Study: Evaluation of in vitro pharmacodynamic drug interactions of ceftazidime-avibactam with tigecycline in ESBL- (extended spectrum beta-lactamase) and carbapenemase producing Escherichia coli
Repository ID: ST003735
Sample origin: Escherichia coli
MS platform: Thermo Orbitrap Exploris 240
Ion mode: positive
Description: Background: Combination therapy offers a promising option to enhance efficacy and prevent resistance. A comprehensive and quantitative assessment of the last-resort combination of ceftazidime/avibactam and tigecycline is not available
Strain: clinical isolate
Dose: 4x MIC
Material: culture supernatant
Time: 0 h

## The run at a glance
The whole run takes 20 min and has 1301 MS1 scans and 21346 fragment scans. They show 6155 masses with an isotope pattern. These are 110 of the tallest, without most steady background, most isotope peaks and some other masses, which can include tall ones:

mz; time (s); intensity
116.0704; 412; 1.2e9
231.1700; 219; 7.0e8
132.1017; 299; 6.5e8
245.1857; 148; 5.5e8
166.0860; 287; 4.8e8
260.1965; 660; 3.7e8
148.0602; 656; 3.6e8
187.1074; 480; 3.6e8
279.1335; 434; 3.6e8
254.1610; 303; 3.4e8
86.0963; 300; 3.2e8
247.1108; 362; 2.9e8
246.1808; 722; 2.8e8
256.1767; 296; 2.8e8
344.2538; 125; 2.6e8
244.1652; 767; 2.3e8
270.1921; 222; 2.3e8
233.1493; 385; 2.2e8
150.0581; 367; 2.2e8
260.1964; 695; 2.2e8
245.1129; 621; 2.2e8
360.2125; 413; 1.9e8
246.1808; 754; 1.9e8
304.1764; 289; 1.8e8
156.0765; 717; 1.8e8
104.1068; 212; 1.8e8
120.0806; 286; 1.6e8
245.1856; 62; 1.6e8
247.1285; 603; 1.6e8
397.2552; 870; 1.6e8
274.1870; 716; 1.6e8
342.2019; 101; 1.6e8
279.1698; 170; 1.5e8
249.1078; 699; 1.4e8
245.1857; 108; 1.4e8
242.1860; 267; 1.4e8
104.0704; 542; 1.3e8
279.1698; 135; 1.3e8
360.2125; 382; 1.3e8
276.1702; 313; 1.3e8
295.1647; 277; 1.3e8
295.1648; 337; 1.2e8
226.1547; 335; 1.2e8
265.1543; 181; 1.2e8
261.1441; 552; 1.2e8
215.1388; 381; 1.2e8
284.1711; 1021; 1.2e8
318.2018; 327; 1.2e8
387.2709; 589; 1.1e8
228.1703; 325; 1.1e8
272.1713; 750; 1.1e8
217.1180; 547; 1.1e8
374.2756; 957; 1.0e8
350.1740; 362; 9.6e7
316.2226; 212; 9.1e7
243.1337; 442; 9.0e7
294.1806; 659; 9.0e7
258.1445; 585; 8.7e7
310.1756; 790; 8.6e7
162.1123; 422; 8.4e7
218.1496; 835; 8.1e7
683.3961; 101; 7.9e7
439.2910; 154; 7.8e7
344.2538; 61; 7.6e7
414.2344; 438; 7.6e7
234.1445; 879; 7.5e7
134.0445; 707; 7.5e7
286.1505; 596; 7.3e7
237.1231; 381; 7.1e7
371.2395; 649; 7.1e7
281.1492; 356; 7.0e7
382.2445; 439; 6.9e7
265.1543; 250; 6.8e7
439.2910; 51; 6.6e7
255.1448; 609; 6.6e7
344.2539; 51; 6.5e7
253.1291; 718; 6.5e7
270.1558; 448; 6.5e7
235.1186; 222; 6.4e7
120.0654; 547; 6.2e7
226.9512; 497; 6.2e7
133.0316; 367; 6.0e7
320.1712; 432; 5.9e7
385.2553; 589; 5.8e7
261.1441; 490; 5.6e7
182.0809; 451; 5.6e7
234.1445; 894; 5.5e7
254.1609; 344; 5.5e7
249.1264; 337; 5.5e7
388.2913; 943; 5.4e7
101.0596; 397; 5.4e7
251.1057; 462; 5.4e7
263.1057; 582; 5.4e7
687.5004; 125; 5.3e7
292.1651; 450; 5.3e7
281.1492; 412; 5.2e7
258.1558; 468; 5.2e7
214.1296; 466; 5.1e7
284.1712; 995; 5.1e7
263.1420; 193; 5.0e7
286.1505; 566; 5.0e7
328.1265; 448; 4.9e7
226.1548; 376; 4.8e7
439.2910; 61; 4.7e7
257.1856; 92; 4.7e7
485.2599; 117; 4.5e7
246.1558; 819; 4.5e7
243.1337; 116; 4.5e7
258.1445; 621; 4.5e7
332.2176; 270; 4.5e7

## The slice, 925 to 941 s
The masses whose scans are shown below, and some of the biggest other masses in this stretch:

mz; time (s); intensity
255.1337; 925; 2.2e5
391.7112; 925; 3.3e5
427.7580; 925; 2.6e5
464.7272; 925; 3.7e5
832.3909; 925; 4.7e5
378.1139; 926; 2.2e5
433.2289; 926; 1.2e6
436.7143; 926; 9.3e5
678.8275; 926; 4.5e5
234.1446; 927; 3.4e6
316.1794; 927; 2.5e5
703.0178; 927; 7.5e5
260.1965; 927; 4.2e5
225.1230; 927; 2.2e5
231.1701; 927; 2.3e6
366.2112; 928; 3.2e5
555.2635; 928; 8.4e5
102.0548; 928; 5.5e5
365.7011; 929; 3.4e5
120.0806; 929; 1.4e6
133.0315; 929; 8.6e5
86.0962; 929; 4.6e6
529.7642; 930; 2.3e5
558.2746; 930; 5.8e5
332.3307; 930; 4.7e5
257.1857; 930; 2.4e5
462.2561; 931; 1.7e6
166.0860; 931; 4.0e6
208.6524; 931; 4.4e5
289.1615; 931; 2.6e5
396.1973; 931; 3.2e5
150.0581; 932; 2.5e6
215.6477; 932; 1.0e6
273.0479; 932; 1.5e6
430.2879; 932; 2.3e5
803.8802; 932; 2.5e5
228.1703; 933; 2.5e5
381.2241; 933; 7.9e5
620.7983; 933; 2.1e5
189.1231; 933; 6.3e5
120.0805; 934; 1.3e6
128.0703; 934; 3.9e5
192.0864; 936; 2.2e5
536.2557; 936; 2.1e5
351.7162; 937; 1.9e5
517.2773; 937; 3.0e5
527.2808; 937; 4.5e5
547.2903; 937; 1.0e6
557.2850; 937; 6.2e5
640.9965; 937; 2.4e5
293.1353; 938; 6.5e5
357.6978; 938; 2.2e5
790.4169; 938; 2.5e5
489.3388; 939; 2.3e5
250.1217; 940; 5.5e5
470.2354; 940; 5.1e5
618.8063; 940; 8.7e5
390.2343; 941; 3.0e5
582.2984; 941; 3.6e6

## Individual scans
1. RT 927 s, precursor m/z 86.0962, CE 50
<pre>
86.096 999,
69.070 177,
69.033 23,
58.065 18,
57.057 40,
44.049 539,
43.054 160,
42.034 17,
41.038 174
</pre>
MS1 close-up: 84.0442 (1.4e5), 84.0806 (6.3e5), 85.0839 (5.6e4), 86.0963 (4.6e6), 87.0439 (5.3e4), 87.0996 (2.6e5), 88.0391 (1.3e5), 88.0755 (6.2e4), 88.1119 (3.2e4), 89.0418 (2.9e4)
Ion formula C5H12N+; adduct and structure open. May be an in-source fragment.
Assigned peaks:
  41.038 C3H5+
  43.054 C3H7+
  44.049 C2H6N+
  69.070 C5H9+
  86.096 C5H12N+ (precursor)

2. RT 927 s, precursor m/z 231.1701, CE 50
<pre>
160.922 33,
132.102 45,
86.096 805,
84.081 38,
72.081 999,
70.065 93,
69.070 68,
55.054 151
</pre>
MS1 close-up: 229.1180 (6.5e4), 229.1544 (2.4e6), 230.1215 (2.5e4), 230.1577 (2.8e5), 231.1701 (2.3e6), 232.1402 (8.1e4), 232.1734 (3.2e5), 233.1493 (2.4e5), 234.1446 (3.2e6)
Putatively ValylIsoleucine (C11H22N2O3, [M+H]+): C(C)(CC)C(NC(=O)C(N)C(C)C)C(=O)O No standard was run, so an isomer is possible.
Assigned peaks:
  55.054 C4H7+
  70.065 C4H8N+
  72.081 C4H10N+
  84.081 C5H10N+
  86.096 C5H12N+
  132.102 C6H14NO2+

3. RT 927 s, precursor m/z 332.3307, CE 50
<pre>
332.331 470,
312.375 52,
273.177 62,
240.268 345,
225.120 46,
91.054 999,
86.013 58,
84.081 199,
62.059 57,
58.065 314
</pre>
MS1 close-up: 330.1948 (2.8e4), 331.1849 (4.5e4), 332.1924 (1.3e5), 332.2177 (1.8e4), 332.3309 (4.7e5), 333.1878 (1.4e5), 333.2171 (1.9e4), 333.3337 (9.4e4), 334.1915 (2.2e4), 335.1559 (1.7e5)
Ion formula C23H42N+; adduct and structure open.
Assigned peaks:
  58.065 C3H8N+
  84.081 C5H10N+
  91.054 C7H7+
  240.268 C16H34N+
  332.331 C23H42N+ (precursor)

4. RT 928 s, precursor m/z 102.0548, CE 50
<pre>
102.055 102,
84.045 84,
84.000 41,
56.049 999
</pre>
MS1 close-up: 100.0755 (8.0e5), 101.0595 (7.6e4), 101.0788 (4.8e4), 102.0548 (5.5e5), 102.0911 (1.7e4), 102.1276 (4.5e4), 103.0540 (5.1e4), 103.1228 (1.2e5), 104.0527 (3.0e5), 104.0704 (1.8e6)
Ion formula C4H8NO2+; adduct and structure open. May be an in-source fragment.
Assigned peaks:
  56.049 C3H6N+
  84.045 C4H6NO+
  102.055 C4H8NO2+ (precursor)

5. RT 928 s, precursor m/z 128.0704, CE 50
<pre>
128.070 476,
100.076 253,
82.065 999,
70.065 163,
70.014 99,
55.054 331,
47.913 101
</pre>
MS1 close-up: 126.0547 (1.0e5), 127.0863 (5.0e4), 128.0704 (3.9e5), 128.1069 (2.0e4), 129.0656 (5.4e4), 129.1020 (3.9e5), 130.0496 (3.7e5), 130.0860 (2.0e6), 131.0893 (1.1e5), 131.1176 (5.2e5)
Ion formula C6H10NO2+; adduct and structure open.
Assigned peaks:
  55.054 C4H7+
  70.065 C4H8N+
  82.065 C5H8N+
  100.076 C5H10NO+
  128.070 C6H10NO2+ (precursor)

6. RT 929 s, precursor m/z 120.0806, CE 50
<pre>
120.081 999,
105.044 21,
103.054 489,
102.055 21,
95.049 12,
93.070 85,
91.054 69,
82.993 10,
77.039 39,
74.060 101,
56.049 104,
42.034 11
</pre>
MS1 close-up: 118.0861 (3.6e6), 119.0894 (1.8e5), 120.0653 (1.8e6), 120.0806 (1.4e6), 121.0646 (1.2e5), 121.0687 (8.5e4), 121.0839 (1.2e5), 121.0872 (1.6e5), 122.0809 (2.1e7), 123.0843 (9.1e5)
Ion formula C8H10N+; adduct and structure open. May be an in-source fragment.
Assigned peaks:
  56.049 C3H6N+
  77.039 C6H5+
  91.054 C7H7+
  93.070 C7H9+
  103.054 C8H7+
  120.081 C8H10N+ (precursor)

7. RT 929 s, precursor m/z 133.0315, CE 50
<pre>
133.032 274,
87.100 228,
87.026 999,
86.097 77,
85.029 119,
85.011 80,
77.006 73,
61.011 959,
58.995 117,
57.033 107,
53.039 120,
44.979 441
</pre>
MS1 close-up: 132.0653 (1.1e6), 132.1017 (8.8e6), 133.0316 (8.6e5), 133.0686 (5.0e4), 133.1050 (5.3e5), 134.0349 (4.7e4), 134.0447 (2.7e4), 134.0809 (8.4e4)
Ion formula C5H9O2S+; adduct and structure open.
Assigned peaks:
  44.979 CHS+
  53.039 C4H5+
  57.033 C3H5O+
  58.995 C2H3S+
  61.011 C2H5S+
  77.006 C2H5OS+
  85.011 C4H5S+
  85.029 C4H5O2+
  87.026 C4H7S+
  133.032 C5H9O2S+ (precursor)

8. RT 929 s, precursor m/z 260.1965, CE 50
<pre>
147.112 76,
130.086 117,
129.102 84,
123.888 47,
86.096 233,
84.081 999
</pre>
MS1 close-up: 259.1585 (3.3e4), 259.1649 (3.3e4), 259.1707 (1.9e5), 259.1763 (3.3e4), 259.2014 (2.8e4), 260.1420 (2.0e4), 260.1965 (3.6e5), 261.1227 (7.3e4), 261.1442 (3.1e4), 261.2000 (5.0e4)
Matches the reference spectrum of H-Lys-Leu-OH. Formula C12H25N3O3, ion [M+H]+, structure CC(C)CC(NC(=O)C(N)CCCCN)C(=O)O. Could also be Lysyl-Isoleucine (CCC(C)C(NC(=O)C(N)CCCCN)C(=O)O).
Assigned peaks:
  84.081 C5H10N+
  86.096 C5H12N+
  129.102 C6H13N2O+
  130.086 C6H12NO2+
  147.112 C6H15N2O2+

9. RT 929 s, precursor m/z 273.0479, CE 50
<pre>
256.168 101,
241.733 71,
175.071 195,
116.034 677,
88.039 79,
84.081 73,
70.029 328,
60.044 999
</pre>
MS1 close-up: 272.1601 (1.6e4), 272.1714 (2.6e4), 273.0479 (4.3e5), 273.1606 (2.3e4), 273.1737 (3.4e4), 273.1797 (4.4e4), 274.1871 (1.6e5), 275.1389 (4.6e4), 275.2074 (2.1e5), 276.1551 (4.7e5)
C6H14N2O8P+; most likely C6H13N2O8P as [M+H]+. No structure assigned. Likely class: Carboxylic acids and derivatives.
Assigned peaks:
  60.044 C2H6NO+
  70.029 C3H4NO+
  84.081 C5H10N+
  88.039 C3H6NO2+
  116.034 C4H6NO3+
  175.071 C6H11N2O4+
Ranked candidates for C6H13N2O8P [M+H]+:
  13% NC(CO)C(=O)NC(COP(=O)(O)O)C(=O)O (in silico)
  7% NC(COP(=O)(O)O)C(=O)NC(CO)C(=O)O (in silico)
  80% other

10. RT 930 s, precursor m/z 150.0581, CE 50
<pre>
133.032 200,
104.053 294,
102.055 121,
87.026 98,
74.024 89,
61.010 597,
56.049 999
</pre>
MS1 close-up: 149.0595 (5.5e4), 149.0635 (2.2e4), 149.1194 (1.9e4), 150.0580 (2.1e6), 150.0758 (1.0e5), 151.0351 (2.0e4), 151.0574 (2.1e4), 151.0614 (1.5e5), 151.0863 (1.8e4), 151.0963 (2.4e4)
C5H11NO2S, seen as [M+H]+. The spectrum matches Methionine, CSCCC(N)C(=O)O (MSI level 2). No standard was run, so an isomer is possible.
Assigned peaks:
  56.049 C3H6N+
  61.010 C2H5S+
  74.024 C2H4NO2+
  87.026 C4H7S+
  102.055 C4H8NO2+
  104.053 C4H10NS+
  133.032 C5H9O2S+

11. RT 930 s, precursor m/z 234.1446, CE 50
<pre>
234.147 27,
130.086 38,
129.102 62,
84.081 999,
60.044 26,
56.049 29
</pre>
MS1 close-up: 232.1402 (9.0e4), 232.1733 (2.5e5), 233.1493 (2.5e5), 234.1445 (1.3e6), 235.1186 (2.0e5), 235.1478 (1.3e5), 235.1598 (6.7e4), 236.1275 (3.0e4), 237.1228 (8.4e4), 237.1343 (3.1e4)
Ion formula C9H20N3O4+; adduct and structure open. Likely class: Carboxylic acids and derivatives.
Assigned peaks:
  84.081 C5H10N+
  129.102 C6H13N2O+
  234.147 C9H20N3O4+ (precursor)

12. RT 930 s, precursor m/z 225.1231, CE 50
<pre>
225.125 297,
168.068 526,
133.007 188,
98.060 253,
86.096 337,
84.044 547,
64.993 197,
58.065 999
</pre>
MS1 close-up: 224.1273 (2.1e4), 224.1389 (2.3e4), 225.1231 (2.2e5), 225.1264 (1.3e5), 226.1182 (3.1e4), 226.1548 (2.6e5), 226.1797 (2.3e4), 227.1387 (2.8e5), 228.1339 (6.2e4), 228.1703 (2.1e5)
Ion formula C11H17N2O3+; adduct and structure open.
Assigned peaks:
  58.065 C3H8N+
  84.044 C4H6NO+
  86.096 C5H12N+
  98.060 C5H8NO+
  225.125 C11H17N2O3+ (precursor)

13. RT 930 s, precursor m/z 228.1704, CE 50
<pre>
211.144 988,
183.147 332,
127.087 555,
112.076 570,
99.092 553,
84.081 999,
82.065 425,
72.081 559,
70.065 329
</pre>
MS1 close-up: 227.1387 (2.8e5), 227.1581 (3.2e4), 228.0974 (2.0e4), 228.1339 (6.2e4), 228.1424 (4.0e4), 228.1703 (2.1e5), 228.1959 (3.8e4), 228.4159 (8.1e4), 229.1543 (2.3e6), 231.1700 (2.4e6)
Ion formula C11H22N3O2+; adduct and structure open.
Assigned peaks:
  70.065 C4H8N+
  72.081 C4H10N+
  82.065 C5H8N+
  84.081 C5H10N+
  99.092 C5H11N2+
  112.076 C6H10NO+
  127.087 C6H11N2O+
  211.144 C11H19N2O2+

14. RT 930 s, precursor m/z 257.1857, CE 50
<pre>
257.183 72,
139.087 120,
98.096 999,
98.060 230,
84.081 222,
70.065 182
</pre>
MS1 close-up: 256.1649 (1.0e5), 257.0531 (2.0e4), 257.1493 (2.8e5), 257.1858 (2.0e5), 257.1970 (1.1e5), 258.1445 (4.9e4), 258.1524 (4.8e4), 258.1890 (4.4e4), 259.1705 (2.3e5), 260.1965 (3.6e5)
Ion formula C13H25N2O3+; adduct and structure open.
Assigned peaks:
  70.065 C4H8N+
  84.081 C5H10N+
  98.060 C5H8NO+
  98.096 C6H12N+
  139.087 C7H11N2O+
  257.183 C13H25N2O3+ (precursor)

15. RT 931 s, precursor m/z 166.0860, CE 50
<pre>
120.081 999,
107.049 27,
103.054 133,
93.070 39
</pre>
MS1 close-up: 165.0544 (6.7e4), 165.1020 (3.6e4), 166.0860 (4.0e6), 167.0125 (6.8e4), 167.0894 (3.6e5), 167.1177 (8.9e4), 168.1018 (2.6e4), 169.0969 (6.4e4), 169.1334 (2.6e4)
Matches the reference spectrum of Phenylalanine. Formula C9H11NO2, ion [M+H]+, structure NC(Cc1ccccc1)C(=O)O.
Assigned peaks:
  93.070 C7H9+
  103.054 C8H7+
  107.049 C7H7O+
  120.081 C8H10N+

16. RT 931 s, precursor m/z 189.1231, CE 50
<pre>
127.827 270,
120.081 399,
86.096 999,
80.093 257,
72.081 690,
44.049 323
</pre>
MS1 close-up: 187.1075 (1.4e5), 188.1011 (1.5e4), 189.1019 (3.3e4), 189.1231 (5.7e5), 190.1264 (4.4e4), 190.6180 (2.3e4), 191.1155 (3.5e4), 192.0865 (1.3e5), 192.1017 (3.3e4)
Ion formula C8H17N2O3+; adduct and structure open. Likely class: Carboxylic acids and derivatives. May be an in-source fragment.
Assigned peaks:
  44.049 C2H6N+
  72.081 C4H10N+
  86.096 C5H12N+

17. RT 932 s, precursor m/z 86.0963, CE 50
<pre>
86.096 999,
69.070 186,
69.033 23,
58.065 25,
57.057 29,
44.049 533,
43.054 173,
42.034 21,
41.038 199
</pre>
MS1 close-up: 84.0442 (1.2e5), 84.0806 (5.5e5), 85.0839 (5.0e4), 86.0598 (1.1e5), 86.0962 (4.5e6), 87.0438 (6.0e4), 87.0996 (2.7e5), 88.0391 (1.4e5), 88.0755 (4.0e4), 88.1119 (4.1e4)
Ion formula C5H12N+; adduct and structure open. May be an in-source fragment.
Assigned peaks:
  41.038 C3H5+
  43.054 C3H7+
  44.049 C2H6N+
  58.065 C3H8N+
  69.070 C5H9+
  86.096 C5H12N+ (precursor)

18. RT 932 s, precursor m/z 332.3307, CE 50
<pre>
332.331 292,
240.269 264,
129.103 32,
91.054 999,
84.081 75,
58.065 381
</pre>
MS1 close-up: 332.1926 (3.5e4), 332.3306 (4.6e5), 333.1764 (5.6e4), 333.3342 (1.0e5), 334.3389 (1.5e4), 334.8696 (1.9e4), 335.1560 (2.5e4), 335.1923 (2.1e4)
Ion formula C23H42N+; adduct and structure open.
Assigned peaks:
  58.065 C3H8N+
  84.081 C5H10N+
  91.054 C7H7+
  240.269 C16H34N+
  332.331 C23H42N+ (precursor)

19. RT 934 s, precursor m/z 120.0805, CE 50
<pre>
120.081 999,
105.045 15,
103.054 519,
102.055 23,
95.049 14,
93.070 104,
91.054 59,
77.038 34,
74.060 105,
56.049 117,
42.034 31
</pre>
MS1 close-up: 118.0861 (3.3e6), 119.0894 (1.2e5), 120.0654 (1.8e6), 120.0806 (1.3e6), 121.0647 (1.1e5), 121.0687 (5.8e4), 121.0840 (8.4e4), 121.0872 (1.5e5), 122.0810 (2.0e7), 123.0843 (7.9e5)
Ion formula C8H10N+; adduct and structure open. May be an in-source fragment.
Assigned peaks:
  42.034 C2H4N+
  56.049 C3H6N+
  77.038 C6H5+
  91.054 C7H7+
  93.070 C7H9+
  103.054 C8H7+
  120.081 C8H10N+ (precursor)

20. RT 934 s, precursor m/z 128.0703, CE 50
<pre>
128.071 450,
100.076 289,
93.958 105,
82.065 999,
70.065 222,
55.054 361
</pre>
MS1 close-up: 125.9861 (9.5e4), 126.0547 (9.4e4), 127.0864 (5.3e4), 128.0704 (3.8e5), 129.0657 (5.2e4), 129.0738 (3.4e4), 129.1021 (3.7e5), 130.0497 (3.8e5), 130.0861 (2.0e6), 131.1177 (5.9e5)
Ion formula C6H10NO2+; adduct and structure open.
Assigned peaks:
  55.054 C4H7+
  70.065 C4H8N+
  82.065 C5H8N+
  100.076 C5H10NO+
  128.071 C6H10NO2+ (precursor)
Ranked candidates:
  31% O=C(O)C1=NCCCC1 as [M+H]+
  7% Isoguvacine, O=C(O)C1=CCNCC1 as [M+H]+
  4% O=C(O)C1CCC(O)CN1 as [M+H-H2O]+
  4% 4-Methylene-proline, C=C1CNC(C(=O)O)C1 as [M+H]+
  54% other

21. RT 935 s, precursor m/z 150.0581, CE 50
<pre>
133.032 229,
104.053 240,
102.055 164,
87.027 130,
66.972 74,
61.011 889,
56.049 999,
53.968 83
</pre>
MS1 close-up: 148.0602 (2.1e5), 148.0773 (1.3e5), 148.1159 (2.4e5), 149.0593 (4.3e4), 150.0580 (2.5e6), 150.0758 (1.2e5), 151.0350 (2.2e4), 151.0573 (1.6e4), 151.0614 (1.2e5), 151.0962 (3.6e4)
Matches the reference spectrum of Methionine. Formula C5H11NO2S, ion [M+H]+, structure CSCCC(N)C(=O)O.
Assigned peaks:
  56.049 C3H6N+
  61.011 C2H5S+
  102.055 C4H8NO2+
  104.053 C4H10NS+
  133.032 C5H9O2S+

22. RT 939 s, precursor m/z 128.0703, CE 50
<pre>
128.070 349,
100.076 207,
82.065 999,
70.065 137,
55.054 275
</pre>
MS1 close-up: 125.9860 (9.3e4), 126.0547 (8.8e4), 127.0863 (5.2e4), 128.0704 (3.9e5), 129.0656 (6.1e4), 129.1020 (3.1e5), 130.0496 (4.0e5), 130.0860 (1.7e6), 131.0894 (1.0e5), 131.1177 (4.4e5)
Ion formula C6H10NO2+; adduct and structure open.
Assigned peaks:
  55.054 C4H7+
  70.065 C4H8N+
  82.065 C5H8N+
  100.076 C5H10NO+
  128.070 C6H10NO2+ (precursor)
Ranked candidates:
  31% O=C(O)C1=NCCCC1 as [M+H]+
  7% Isoguvacine, O=C(O)C1=CCNCC1 as [M+H]+
  4% O=C(O)C1CCC(O)CN1 as [M+H-H2O]+
  4% 4-Methylene-proline, C=C1CNC(C(=O)O)C1 as [M+H]+
  54% other

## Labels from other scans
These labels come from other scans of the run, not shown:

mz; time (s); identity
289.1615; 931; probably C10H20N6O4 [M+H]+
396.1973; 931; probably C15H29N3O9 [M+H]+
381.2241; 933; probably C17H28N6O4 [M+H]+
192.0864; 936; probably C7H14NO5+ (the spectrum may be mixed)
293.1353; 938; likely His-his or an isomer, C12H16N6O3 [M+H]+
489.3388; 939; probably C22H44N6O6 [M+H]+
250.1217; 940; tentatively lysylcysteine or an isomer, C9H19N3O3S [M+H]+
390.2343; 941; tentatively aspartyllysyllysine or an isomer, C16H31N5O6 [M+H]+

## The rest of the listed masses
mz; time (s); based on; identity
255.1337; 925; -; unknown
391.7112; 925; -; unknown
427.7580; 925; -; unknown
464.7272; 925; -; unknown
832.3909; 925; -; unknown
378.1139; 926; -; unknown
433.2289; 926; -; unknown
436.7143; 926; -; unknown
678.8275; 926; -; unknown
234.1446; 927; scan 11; C9H20N3O4+
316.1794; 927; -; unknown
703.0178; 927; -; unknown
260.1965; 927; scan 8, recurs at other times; putatively H-Lys-Leu-OH or an isomer, C12H25N3O3 [M+H]+ (perhaps background, or a peak's tail)
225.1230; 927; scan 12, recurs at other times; C11H17N2O3+ (perhaps background, or a peak's tail)
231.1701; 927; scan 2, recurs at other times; putatively ValylIsoleucine or an isomer, C11H22N2O3 [M+H]+ (perhaps background, or a peak's tail)
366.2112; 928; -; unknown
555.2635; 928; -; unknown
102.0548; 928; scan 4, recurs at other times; C4H8NO2+ (perhaps background, or a peak's tail)
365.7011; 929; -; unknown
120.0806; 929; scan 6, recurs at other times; C8H10N+ (perhaps background, or a peak's tail)
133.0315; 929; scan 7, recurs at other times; C5H9O2S+ (perhaps background, or a peak's tail)
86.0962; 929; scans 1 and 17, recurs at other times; C5H12N+ (perhaps background, or a peak's tail)
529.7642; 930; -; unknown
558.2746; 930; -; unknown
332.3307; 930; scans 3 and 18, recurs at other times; C23H42N+ (perhaps background, or a peak's tail)
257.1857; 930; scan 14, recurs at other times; C13H25N2O3+ (perhaps background, or a peak's tail)
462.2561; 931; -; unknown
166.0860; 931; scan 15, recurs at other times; putatively Phenylalanine, C9H11NO2 [M+H]+ (perhaps background, or a peak's tail)
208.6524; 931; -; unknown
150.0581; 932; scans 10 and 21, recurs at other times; putatively Methionine, C5H11NO2S [M+H]+ (perhaps background, or a peak's tail)
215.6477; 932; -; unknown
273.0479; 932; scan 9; probably C6H13N2O8P [M+H]+
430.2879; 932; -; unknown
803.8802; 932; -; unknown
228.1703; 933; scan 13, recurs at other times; C11H22N3O2+ (perhaps background, or a peak's tail)
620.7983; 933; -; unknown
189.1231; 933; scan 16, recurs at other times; C8H17N2O3+ (perhaps background, or a peak's tail)
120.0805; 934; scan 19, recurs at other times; C8H10N+ (perhaps background, or a peak's tail)
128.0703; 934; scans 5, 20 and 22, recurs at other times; C6H10NO2+ (perhaps background, or a peak's tail)
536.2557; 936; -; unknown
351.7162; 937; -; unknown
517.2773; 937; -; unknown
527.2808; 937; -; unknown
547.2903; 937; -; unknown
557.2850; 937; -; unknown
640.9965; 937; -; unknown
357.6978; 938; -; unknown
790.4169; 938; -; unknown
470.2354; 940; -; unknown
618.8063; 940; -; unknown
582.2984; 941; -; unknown